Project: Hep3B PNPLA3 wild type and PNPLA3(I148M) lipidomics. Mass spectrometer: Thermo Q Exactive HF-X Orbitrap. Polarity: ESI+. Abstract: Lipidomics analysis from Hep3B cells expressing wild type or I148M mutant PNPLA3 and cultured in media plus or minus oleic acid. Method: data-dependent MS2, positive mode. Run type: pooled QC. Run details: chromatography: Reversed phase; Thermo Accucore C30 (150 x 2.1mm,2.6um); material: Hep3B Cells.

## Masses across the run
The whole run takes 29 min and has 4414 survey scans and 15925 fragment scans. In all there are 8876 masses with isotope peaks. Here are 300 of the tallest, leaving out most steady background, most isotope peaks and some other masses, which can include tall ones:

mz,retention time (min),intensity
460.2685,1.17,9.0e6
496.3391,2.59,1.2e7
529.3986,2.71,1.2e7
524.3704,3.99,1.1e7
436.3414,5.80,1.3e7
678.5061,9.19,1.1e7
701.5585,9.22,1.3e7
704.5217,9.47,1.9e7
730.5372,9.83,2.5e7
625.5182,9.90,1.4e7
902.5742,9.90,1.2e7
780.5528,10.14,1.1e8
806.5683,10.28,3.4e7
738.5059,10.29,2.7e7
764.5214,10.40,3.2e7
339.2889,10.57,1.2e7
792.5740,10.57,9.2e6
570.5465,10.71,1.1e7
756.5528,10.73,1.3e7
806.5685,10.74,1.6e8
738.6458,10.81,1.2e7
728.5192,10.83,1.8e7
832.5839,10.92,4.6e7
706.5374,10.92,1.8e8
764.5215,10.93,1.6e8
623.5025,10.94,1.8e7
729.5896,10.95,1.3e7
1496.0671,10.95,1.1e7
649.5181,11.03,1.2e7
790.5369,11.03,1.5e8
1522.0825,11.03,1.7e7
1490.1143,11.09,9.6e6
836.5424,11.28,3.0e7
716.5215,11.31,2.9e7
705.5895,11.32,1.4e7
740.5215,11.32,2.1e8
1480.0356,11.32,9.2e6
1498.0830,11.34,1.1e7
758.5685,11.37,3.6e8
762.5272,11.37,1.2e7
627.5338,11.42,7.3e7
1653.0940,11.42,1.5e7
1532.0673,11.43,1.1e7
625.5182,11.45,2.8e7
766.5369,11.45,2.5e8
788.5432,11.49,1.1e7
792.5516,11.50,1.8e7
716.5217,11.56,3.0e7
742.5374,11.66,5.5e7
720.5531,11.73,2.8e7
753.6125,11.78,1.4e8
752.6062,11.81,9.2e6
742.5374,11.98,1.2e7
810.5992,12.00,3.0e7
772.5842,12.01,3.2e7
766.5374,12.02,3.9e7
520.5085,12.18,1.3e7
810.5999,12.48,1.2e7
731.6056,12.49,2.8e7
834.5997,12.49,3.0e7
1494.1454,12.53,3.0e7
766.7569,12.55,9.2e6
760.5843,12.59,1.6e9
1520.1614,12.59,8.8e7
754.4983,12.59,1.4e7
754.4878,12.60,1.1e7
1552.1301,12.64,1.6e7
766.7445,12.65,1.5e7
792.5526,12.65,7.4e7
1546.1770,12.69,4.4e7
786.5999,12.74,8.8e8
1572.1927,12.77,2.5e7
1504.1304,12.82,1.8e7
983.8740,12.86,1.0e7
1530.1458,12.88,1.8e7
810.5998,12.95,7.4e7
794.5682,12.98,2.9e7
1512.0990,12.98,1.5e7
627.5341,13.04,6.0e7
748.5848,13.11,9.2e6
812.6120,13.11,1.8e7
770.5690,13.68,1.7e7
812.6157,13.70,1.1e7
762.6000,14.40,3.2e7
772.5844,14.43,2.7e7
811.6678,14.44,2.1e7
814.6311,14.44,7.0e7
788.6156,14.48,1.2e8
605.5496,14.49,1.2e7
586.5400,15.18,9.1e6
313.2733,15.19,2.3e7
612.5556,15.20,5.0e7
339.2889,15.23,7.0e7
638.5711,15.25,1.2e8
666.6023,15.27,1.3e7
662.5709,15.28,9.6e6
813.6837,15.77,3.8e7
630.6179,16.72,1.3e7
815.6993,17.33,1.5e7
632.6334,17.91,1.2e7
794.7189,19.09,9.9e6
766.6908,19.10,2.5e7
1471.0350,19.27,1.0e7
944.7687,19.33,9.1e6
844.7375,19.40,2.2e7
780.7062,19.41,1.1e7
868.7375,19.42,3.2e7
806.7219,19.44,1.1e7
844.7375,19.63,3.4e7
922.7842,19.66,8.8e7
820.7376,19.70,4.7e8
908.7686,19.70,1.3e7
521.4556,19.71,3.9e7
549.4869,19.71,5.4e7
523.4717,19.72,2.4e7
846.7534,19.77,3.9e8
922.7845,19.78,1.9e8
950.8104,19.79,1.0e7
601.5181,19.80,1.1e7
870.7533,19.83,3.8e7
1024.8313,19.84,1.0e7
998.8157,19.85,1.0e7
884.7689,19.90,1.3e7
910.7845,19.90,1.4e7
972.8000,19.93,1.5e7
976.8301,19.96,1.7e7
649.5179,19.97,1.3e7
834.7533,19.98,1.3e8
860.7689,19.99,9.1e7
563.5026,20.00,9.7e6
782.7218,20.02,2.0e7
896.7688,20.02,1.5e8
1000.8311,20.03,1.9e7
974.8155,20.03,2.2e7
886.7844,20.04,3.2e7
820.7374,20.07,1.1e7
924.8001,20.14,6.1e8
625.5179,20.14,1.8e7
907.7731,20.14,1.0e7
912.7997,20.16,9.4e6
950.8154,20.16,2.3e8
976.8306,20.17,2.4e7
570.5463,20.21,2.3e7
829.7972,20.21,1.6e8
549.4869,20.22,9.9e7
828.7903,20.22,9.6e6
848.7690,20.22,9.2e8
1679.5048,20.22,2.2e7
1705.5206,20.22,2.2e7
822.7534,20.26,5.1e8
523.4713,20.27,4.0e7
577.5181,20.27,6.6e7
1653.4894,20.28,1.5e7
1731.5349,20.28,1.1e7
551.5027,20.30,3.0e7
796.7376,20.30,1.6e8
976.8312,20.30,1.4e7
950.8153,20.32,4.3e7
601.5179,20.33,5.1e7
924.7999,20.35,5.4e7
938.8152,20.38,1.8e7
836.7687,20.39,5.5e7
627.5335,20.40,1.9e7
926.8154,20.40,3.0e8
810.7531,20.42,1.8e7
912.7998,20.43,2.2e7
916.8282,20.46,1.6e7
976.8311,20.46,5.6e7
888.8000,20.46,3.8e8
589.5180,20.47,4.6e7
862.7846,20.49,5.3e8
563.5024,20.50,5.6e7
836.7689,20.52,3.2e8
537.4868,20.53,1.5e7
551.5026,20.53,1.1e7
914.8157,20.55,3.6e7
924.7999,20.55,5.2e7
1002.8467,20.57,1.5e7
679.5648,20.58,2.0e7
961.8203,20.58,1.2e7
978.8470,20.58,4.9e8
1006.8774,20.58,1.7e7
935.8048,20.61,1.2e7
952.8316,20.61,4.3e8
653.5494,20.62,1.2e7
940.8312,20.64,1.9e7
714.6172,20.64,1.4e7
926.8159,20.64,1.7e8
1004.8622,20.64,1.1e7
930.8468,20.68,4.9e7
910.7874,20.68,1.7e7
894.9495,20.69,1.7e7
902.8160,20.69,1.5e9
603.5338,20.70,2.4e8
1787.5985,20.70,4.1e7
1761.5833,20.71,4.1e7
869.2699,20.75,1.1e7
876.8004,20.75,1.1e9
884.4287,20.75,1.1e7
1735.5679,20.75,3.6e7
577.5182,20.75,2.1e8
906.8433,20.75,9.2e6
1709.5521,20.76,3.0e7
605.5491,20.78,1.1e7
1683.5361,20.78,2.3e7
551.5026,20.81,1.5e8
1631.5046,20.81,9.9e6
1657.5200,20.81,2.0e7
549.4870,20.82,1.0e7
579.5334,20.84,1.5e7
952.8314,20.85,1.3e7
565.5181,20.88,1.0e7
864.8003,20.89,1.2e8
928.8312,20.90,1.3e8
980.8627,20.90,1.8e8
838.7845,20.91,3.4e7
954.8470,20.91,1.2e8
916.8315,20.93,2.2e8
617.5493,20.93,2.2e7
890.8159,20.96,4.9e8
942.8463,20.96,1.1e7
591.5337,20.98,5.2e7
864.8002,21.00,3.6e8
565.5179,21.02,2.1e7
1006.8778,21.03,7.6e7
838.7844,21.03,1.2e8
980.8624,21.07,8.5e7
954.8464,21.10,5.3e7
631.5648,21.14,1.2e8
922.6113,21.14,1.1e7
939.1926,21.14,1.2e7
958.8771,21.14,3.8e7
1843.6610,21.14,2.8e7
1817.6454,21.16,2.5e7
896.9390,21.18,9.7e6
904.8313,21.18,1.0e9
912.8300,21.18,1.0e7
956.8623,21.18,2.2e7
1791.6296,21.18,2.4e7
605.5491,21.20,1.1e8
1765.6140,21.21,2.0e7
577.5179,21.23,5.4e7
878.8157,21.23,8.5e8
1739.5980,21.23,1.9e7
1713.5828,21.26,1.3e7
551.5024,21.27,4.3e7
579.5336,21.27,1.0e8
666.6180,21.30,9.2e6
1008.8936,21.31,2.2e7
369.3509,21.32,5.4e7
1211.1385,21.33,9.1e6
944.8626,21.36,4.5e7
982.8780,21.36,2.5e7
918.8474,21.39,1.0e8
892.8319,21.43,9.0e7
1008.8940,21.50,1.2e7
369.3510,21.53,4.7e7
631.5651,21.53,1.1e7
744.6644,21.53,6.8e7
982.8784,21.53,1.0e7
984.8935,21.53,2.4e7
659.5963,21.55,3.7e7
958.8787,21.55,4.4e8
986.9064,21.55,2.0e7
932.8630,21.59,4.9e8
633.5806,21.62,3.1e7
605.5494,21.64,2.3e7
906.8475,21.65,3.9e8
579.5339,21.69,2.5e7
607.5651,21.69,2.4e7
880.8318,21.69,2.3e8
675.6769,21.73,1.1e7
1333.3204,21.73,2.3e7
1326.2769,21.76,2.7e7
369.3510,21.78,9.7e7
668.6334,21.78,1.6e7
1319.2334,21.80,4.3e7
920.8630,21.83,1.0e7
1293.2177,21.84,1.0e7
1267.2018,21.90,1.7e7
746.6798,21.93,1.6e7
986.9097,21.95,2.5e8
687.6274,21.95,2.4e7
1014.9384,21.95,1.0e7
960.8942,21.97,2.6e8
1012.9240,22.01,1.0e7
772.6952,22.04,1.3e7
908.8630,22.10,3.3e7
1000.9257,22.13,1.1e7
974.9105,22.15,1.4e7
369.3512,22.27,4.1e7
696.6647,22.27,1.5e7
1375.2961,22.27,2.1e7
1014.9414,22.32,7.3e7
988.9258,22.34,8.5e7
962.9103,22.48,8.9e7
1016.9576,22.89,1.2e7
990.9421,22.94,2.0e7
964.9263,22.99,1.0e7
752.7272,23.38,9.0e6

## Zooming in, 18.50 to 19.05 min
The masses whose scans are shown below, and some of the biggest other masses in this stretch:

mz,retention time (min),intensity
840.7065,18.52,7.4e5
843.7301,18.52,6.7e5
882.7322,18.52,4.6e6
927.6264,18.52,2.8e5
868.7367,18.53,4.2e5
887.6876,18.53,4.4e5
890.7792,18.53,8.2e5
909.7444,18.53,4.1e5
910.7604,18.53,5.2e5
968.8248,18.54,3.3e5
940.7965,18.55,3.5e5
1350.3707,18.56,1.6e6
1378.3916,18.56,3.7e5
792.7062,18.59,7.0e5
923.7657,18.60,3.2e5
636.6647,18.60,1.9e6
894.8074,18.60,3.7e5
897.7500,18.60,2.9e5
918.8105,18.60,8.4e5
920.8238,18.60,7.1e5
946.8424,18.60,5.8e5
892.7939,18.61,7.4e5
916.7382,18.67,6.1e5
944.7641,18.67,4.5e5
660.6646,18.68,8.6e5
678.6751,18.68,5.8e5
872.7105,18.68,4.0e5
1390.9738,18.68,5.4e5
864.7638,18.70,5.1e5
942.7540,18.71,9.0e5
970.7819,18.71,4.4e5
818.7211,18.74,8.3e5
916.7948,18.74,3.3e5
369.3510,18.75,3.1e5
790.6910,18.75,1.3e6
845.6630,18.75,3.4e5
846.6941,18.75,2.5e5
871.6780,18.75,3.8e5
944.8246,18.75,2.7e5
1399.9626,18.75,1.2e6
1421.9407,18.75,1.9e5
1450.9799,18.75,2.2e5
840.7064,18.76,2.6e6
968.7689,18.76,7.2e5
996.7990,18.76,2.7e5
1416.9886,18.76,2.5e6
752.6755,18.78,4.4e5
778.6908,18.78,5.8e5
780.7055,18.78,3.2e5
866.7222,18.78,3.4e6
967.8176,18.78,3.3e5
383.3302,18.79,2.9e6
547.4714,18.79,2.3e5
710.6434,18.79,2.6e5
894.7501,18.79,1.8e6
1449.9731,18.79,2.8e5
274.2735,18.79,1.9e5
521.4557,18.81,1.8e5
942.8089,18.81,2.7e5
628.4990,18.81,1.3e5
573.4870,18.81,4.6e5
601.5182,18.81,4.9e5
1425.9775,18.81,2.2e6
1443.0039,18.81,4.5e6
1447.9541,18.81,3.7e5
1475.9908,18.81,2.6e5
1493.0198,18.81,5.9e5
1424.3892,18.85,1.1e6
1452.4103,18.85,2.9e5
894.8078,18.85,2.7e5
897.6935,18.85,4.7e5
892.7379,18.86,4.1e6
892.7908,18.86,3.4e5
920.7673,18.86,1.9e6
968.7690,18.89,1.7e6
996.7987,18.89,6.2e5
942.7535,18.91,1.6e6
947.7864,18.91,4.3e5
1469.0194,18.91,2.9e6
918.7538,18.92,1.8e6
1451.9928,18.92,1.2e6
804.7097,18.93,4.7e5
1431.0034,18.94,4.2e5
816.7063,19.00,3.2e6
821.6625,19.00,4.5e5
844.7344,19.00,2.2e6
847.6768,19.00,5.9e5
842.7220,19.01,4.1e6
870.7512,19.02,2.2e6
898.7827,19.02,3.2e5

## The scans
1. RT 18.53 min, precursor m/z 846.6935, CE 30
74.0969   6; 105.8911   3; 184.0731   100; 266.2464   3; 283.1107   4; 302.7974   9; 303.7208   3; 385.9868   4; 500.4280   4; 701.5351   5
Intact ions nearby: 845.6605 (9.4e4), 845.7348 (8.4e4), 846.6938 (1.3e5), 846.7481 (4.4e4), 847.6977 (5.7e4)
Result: Level 3: PC 40:0 | C48H96NO8P | [M+H]+.
Fragment ions:
- 74.0969 C4H12N+
- 184.0731 C5H15NO4P+

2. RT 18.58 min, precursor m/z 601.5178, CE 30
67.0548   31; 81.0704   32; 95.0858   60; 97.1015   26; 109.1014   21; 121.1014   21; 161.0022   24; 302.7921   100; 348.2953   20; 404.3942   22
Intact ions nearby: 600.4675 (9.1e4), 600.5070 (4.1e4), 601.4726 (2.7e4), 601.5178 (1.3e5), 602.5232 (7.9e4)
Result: Best ion formula, uncertain: C39H69O4+. The call may need more than this one scan. Much of the strong signal is not assigned to this ion.

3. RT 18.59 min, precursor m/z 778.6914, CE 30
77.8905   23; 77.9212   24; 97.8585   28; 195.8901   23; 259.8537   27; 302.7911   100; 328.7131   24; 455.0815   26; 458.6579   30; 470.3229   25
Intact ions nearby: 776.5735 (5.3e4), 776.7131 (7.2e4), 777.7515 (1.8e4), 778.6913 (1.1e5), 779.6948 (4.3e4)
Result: Composition C48H92NO6+; not identified further. A better scan would help confirm this. Much of the strong signal is not assigned to this ion.

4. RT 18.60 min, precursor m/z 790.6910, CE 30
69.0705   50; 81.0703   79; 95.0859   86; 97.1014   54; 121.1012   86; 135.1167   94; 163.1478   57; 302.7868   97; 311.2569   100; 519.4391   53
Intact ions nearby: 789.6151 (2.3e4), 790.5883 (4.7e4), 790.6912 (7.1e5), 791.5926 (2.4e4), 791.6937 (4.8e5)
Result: Composition C49H92NO6+; not identified further. Class: Glycerolipids.
Fragment ions:
- 69.0705 C5H9+
- 81.0703 C6H9+
- 95.0859 C7H11+
- 97.1014 C7H13+
- 121.1012 C9H13+
- 135.1167 C10H15+
- 163.1478 C12H19+

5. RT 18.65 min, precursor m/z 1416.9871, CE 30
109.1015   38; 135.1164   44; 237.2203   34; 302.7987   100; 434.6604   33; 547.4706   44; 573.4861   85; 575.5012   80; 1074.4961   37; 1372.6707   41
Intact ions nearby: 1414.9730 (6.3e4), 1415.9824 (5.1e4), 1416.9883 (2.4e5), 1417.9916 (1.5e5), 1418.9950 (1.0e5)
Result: Best ion formula, uncertain: C77H144NO17P2+. This ion alone may not settle the call. Much of the strong signal is not assigned to this ion.

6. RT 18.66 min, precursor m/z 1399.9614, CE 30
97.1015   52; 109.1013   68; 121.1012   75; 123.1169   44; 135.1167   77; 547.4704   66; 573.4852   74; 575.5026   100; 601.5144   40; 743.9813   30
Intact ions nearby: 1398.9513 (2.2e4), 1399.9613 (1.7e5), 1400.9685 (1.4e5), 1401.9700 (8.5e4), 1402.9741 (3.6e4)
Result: Best ion formula, uncertain: C77H141O17P2+.

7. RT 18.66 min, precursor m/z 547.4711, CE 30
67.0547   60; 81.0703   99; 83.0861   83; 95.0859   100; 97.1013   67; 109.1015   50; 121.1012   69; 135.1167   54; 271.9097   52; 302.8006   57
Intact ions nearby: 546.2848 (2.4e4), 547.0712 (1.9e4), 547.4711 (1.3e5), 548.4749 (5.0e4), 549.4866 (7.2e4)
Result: Best ion formula, uncertain: C35H63O4+.
Fragment ions:
- 67.0547 C5H7+
- 81.0703 C6H9+
- 83.0861 C6H11+
- 95.0859 C7H11+
- 97.1013 C7H13+
- 109.1015 C8H13+
- 121.1012 C9H13+
- 135.1167 C10H15+

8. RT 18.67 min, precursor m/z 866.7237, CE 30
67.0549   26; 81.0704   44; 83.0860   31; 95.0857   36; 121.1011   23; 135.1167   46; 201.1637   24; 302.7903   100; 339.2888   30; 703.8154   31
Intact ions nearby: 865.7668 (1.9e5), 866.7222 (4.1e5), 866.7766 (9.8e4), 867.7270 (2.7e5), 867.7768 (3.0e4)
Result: Composition C55H96NO6+; not identified further. Class: Glycerolipids. A better scan would help confirm this.
Fragment ions:
- 67.0549 C5H7+
- 81.0704 C6H9+
- 83.0860 C6H11+
- 95.0857 C7H11+
- 121.1011 C9H13+
- 135.1167 C10H15+
- 201.1637 C15H21+

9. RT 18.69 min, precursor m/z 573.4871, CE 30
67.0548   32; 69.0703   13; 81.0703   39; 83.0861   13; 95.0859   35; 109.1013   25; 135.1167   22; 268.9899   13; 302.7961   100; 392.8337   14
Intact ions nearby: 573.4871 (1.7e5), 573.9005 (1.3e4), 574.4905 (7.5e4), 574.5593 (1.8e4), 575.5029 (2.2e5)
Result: No formula scored well. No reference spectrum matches.

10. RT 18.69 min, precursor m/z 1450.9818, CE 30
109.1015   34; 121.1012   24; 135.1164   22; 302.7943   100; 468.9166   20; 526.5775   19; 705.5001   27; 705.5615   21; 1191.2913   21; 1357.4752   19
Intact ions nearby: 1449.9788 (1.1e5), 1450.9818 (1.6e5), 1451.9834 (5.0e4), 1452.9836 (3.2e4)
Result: No formula scored well. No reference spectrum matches.

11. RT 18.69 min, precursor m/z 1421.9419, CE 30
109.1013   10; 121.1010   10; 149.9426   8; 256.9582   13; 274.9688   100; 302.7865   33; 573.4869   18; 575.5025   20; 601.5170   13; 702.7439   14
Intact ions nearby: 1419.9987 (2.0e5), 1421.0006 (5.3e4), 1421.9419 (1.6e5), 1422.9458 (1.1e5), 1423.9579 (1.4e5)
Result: Best ion formula, uncertain: C77H140NaO17P2+. This ion alone may not settle the call.

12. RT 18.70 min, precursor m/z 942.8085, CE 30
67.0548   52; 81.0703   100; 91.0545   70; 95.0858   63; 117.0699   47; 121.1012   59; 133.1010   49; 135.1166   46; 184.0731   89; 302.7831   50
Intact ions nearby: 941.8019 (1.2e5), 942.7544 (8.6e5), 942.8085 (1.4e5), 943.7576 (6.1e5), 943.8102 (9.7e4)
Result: No formula scored well. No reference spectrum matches. The spectrum may be mixed.

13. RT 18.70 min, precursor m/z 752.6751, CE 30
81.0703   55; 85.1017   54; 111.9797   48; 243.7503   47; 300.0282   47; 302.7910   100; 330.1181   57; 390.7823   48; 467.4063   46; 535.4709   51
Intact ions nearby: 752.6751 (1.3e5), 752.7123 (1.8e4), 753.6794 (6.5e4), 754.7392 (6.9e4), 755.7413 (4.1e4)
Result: Best ion formula, uncertain: C46H90NO6+. Much of the strong signal is not assigned to this ion.

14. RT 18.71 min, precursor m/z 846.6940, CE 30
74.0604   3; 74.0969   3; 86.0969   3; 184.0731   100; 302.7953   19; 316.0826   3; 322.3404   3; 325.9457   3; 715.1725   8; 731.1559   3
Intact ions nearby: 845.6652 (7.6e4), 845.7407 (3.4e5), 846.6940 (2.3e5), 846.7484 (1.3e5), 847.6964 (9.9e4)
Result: [M+H]+ of PC 40:0, C48H96NO8P (rule-based lipid annotation).
Fragment ions:
- 184.0731 C5H15NO4P+

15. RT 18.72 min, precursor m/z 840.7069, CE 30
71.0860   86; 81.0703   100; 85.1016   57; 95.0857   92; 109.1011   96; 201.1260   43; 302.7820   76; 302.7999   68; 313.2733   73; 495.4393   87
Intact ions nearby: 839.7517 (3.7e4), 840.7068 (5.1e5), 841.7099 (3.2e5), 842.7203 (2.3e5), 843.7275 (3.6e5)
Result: Best ion formula, uncertain: C53H94NO6+.
Fragment ions:
- 71.0860 C5H11+
- 81.0703 C6H9+
- 85.1016 C6H13+
- 95.0857 C7H11+
- 109.1011 C8H13+

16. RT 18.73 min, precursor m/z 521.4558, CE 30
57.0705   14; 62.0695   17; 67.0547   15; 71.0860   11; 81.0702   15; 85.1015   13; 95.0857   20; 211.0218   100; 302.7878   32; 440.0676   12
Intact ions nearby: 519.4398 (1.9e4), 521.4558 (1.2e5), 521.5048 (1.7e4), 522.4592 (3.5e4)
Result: No formula scored well. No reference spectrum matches.

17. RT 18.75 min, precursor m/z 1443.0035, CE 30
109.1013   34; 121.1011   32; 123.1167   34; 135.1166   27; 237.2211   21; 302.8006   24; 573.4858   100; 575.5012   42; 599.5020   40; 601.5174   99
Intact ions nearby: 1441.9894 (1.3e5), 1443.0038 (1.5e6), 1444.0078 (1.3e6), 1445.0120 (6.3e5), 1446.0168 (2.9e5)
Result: Composition C79H146NO17P2+; not identified further. Much of the strong signal is not assigned to this ion.

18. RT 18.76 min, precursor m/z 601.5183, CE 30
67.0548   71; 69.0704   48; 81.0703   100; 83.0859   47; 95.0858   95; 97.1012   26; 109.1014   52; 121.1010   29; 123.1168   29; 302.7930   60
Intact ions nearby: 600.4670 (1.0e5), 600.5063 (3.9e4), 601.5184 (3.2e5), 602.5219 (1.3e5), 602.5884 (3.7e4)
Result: Best ion formula, uncertain: C39H69O4+.
Fragment ions:
- 67.0548 C5H7+
- 69.0704 C5H9+
- 81.0703 C6H9+
- 83.0859 C6H11+
- 95.0858 C7H11+
- 97.1012 C7H13+
- 109.1014 C8H13+
- 121.1010 C9H13+
- 123.1168 C9H15+

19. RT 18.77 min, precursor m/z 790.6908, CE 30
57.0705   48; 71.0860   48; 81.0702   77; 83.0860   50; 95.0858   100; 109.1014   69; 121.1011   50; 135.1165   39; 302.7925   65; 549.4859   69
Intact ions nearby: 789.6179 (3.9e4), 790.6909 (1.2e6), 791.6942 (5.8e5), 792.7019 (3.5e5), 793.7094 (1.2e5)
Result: Likely formula C49H88O6 ([M+NH4]+, ion C49H92NO6+). Class: Glycerolipids.
Fragment ions:
- 57.0705 C4H9+
- 71.0860 C5H11+
- 81.0702 C6H9+
- 83.0860 C6H11+
- 95.0858 C7H11+
- 109.1014 C8H13+
- 121.1011 C9H13+
- 135.1165 C10H15+

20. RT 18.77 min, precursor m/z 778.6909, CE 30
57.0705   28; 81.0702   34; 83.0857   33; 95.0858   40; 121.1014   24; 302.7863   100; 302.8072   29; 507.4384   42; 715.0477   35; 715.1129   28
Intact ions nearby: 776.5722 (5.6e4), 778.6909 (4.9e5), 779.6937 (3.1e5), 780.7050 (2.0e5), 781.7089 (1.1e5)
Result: Composition C48H92NO6+; not identified further.

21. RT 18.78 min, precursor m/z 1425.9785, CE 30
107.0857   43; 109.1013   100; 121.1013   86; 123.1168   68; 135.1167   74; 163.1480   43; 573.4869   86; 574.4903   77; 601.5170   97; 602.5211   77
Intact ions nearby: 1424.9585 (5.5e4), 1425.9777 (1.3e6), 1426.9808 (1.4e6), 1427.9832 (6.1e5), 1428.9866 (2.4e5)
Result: Appears at about the same time as scan 17, and together they fit one molecule, C79H142O17P2, as [M+NH4]+ there and [M+H]+ here. A weak lead: CL 70:6, C79H142O17P2, [M+H]+.
Fragment ions:
- 107.0857 C8H11+
- 109.1013 C8H13+
- 121.1013 C9H13+
- 123.1168 C9H15+
- 135.1167 C10H15+
- 163.1480 C12H19+

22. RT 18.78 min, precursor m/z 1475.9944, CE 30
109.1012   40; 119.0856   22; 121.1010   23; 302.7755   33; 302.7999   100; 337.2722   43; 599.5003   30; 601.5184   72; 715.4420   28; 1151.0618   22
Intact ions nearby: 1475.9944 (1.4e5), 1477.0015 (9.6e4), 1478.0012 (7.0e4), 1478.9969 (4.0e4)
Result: No formula scored well. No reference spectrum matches.

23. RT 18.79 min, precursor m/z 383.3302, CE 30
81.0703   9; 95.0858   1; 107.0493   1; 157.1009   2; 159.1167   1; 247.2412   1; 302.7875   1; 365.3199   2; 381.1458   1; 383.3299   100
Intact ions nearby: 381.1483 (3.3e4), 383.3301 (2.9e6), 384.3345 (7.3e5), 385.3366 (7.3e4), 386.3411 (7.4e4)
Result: Likely formula C27H42O ([M+H]+, ion C27H43O+). Class: Steroids and steroid derivatives.
Chance of each structure:
- 3,5-cholestadien-7-one, CC(C)CCCC(C)C1CCC2C3C(=O)C=C4C=CCCC4(C)C3CCC12C as [M+H]+, p=0.51
- CC(C)CCCC(C)C1CCC2C3=CC=C4CC(=O)CCC4(C)C3CCC21C as [M+H]+, p=0.13
- 7-Oxocholesterol, CC(C)CCCC(C)C1CCC2C3C(=O)C=C4CC(O)CCC4(C)C3CCC12C as [M+H-H2O]+, p=0.04
- CC(C)CCCC(C)C1CCC2C3C(C=O)=C4C=CCCC4(C)C3CCC12C as [M+H]+, p=0.04
- none of these, p=0.28
Fragment ions:
- 81.0703 C6H9+
- 95.0858 C7H11+
- 107.0493 C7H7O+
- 157.1009 C12H13+
- 159.1167 C12H15+
- 383.3299 precursor

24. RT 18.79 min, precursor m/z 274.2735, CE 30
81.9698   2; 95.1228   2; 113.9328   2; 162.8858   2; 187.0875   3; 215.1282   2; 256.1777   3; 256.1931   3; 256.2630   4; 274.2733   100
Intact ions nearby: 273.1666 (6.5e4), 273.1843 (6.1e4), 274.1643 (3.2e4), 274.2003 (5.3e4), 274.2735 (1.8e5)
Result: Best ion formula, uncertain: C16H36NO2+.

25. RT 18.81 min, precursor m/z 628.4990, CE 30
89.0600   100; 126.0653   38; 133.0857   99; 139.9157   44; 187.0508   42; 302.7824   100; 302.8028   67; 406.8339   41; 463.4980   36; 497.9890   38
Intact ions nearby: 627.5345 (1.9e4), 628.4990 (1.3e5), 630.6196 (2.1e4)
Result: Best ion formula, uncertain: C32H70NO10+. Much of the strong signal is not assigned to this ion.

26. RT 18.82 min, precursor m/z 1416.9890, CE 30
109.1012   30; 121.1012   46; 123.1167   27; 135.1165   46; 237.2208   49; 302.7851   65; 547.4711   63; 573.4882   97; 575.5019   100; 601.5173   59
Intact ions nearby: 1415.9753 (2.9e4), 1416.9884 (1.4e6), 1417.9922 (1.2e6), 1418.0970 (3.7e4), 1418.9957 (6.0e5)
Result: Appears at about the same time as scan 11, and together they fit one molecule, C77H140O17P2, as [M+Na]+ there and [M+NH4]+ here. The ion is then C77H144NO17P2+.

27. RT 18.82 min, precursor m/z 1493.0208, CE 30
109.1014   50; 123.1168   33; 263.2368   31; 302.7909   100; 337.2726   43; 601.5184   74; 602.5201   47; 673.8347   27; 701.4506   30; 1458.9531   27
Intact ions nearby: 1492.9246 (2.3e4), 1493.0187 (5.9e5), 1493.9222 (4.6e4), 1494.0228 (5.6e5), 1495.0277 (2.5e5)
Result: Best ion formula, uncertain: C83H148NO17P2+. Much of the strong signal is not assigned to this ion.

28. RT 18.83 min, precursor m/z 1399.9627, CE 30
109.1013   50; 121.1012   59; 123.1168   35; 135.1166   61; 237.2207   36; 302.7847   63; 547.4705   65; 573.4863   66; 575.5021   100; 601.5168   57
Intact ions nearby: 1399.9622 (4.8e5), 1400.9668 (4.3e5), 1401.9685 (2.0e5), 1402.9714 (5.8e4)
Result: Appears at about the same time as scan 11, and together they fit one molecule, C77H140O17P2, as [M+Na]+ there and [M+H]+ here. The ion is then C77H141O17P2+.

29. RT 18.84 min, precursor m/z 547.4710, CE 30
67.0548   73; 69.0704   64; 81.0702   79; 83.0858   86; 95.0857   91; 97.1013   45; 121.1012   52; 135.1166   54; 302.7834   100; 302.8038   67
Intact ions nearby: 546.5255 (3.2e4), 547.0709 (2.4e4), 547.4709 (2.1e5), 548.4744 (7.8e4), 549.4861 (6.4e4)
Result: Best ion formula, uncertain: C35H63O4+.
Fragment ions:
- 67.0548 C5H7+
- 69.0704 C5H9+
- 81.0702 C6H9+
- 83.0858 C6H11+
- 95.0857 C7H11+
- 97.1013 C7H13+
- 121.1012 C9H13+
- 135.1166 C10H15+

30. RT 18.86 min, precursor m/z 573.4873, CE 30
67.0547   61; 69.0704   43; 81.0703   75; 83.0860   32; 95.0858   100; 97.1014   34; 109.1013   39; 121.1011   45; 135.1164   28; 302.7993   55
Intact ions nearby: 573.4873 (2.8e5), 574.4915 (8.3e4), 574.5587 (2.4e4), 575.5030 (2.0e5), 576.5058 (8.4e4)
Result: Tentative formulas, best first: C37H65O4+ 0.83. If right, neutral C37H64O4, [M+H]+. If C37H65O4+: assigned ions: 135.1164 C10H15+, 121.1011 C9H13+, 109.1013 C8H13+, 97.1014 C7H13+, 95.0858 C7H11+, 83.0860 C6H11+, 81.0703 C6H9+, 69.0704 C5H9+, 67.0547 C5H7+. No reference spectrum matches. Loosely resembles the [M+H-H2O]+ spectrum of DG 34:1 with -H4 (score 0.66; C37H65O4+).

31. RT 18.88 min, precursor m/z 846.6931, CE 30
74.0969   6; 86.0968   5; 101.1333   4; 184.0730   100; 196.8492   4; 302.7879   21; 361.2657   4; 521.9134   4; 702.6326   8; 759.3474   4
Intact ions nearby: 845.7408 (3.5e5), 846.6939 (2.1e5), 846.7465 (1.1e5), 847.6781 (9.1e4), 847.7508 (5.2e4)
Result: phosphatidylcholine; PC 40:0; C48H96NO8P; [M+H]+.
Fragment ions:
- 74.0969 C4H12N+
- 86.0968 C5H12N+
- 101.1333 C7H17+
- 184.0730 C5H15NO4P+

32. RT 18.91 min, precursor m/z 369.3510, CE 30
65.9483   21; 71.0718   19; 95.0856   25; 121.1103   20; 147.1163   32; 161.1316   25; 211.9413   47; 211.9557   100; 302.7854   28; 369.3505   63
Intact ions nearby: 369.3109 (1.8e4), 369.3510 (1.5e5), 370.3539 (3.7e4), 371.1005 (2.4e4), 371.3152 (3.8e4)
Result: Composition C27H45+; not identified further. A better scan would help confirm this. Much of the strong signal is not assigned to this ion.

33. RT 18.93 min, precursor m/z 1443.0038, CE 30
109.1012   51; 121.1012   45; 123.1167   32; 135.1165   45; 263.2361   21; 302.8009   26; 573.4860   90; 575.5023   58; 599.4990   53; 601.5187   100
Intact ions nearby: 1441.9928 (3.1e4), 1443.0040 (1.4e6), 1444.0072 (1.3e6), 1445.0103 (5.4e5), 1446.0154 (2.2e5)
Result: Appears at about the same time as scan 21, and together they fit one molecule, C79H142O17P2, as [M+H]+ there and [M+NH4]+ here. So this ion is probably C79H146NO17P2+.

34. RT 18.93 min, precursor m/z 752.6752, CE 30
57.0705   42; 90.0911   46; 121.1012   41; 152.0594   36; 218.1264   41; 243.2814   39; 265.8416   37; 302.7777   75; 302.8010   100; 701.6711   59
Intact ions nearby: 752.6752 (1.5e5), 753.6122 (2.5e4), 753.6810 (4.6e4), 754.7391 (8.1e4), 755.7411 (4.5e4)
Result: Best ion formula, uncertain: C46H90NO6+. Much of the strong signal is not assigned to this ion.

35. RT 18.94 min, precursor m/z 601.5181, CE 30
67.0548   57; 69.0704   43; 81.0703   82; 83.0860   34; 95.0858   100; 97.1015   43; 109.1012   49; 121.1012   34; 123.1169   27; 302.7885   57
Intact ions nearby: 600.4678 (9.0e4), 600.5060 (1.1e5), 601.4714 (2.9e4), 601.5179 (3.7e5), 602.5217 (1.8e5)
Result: Likely formula C39H70O5 ([M+H-H2O]+, ion C39H69O4+). Class: Glycerolipids.
Fragment ions:
- 67.0548 C5H7+
- 69.0704 C5H9+
- 81.0703 C6H9+
- 83.0860 C6H11+
- 95.0858 C7H11+
- 97.1015 C7H13+
- 109.1012 C8H13+
- 121.1012 C9H13+
- 123.1169 C9H15+

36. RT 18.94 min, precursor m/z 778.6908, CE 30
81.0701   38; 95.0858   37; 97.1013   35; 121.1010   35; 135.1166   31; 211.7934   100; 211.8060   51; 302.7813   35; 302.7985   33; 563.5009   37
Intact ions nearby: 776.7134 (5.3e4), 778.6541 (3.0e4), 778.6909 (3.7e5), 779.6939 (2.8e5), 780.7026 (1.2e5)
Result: Best ion formula, uncertain: C48H92NO6+. Much of the strong signal is not assigned to this ion.

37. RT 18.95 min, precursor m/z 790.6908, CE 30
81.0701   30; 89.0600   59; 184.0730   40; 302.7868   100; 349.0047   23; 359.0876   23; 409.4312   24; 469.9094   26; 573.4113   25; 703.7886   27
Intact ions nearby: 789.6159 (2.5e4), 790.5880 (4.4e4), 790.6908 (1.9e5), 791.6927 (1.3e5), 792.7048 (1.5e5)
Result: No formula scored well. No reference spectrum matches.

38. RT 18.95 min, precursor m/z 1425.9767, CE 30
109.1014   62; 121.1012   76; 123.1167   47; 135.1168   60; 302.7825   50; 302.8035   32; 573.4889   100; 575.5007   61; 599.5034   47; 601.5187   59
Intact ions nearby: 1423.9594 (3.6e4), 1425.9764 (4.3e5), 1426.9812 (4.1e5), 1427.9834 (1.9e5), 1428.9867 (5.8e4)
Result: Elutes with scan 17, and the two masses fit one molecule, C79H142O17P2, as [M+NH4]+ there and [M+H]+ here. That would make the ion C79H143O17P2+.

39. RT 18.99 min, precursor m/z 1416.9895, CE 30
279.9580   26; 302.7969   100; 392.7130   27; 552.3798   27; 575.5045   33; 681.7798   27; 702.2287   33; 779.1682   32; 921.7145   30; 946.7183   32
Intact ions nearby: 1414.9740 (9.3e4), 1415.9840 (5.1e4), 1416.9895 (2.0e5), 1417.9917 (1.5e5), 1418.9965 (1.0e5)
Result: This mass peaks at the same time as that of scan 11, and the two masses fit one molecule, C77H140O17P2, as [M+Na]+ there and [M+NH4]+ here. So this ion is probably C77H144NO17P2+.

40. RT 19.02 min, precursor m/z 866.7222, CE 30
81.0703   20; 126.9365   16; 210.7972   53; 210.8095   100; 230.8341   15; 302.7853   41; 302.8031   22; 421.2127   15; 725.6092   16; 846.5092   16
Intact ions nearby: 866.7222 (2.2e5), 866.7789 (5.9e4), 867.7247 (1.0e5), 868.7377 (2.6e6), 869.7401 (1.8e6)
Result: Composition C55H96NO6+; not identified further. A better scan would help confirm this. Much of the strong signal is not assigned to this ion.

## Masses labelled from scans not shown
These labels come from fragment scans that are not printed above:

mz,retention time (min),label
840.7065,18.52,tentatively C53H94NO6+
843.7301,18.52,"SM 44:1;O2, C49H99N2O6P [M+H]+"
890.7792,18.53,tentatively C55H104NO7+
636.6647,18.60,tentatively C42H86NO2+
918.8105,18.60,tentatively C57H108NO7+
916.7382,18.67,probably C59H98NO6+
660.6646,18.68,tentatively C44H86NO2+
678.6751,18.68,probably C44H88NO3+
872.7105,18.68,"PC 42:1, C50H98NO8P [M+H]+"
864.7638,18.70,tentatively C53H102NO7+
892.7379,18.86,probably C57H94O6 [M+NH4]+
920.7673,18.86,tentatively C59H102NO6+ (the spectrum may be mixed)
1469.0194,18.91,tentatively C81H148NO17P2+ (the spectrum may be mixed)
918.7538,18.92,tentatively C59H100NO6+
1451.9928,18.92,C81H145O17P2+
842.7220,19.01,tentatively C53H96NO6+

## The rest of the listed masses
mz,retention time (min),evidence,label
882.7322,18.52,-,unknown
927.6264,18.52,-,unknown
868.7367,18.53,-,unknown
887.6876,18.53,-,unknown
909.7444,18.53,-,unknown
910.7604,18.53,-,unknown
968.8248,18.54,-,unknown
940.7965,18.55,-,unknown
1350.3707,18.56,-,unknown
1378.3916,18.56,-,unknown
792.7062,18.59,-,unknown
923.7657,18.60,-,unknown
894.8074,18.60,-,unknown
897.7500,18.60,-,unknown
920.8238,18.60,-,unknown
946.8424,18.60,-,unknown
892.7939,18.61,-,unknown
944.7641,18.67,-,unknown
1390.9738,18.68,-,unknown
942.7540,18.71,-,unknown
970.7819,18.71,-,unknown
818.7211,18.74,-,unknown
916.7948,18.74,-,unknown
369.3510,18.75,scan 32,probably C27H45+ (the spectrum may be mixed)
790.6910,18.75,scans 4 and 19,probably C49H88O6 [M+NH4]+
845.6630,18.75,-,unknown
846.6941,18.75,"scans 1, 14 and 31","PC 40:0, C48H96NO8P [M+H]+"
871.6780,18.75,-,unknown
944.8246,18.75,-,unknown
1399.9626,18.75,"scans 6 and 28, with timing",probably [M+H]+ of the molecule that gives 1421.9407 (tentatively C77H140O17P2)
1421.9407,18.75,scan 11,"tentatively C77H140NaO17P2+, which with 1399.9626 and 1416.9886 fits [M+Na]+ of C77H140O17P2"
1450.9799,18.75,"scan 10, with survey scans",probably an isotope peak of 1449.9731
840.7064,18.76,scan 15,tentatively C53H94NO6+
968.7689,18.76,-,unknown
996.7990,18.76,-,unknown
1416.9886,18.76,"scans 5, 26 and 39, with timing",probably [M+NH4]+ of the molecule that gives 1421.9407 (tentatively C77H140O17P2)
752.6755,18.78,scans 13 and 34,tentatively C46H90NO6+ (the spectrum may be mixed)
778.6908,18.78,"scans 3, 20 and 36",probably C48H92NO6+ (the spectrum may be mixed)
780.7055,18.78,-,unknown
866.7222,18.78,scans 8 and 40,probably C55H96NO6+
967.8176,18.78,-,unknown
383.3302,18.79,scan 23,probably C27H42O [M+H]+
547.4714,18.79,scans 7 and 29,tentatively C35H63O4+
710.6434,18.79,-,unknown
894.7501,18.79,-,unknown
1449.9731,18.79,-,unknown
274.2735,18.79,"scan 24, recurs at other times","tentatively C16H36NO2+ (perhaps background, or a peak's tail)"
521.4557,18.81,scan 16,unknown
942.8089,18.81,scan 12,unknown
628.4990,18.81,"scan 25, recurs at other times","tentatively C32H70NO10+ (the spectrum may be mixed) (perhaps background, or a peak's tail)"
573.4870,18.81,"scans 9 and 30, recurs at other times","unknown (perhaps background, or a peak's tail)"
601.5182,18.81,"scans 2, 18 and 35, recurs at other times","probably C39H70O5 [M+H-H2O]+ (perhaps background, or a peak's tail)"
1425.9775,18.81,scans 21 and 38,"tentatively CL 70:6, C79H142O17P2 [M+H]+"
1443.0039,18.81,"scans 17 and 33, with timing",probably [M+NH4]+ of the molecule that gives 1425.9775 (tentatively CL 70:6)
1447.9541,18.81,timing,probably [M+Na]+ of the molecule that gives 1425.9775 (tentatively CL 70:6)
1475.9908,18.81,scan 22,unknown
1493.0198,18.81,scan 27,tentatively C83H148NO17P2+ (the spectrum may be mixed)
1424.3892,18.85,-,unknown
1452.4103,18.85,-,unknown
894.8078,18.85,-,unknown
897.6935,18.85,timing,probably [M+Na]+ of the molecule that gives 892.7379 (C57H94O6)
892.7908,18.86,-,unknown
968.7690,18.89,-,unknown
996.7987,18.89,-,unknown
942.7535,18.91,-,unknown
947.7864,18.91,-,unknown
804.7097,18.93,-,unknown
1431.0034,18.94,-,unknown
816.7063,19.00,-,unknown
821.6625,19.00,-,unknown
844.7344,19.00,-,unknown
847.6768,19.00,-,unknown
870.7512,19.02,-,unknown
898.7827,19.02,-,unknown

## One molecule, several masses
- At 18.75 min, 3 masses probably come from one molecule, C77H140O17P2: 1421.9407 [M+Na]+, 1399.9626 [M+H]+ and 1416.9886 [M+NH4]+.
- At 18.81 min, 3 masses probably come from one molecule, tentatively CL 70:6 (C79H142O17P2): 1425.9775 [M+H]+, 1447.9541 [M+Na]+ and 1443.0039 [M+NH4]+.
- At 18.86 min, 2 masses probably come from one molecule, C57H94O6: 892.7379 [M+NH4]+ and 897.6935 [M+Na]+.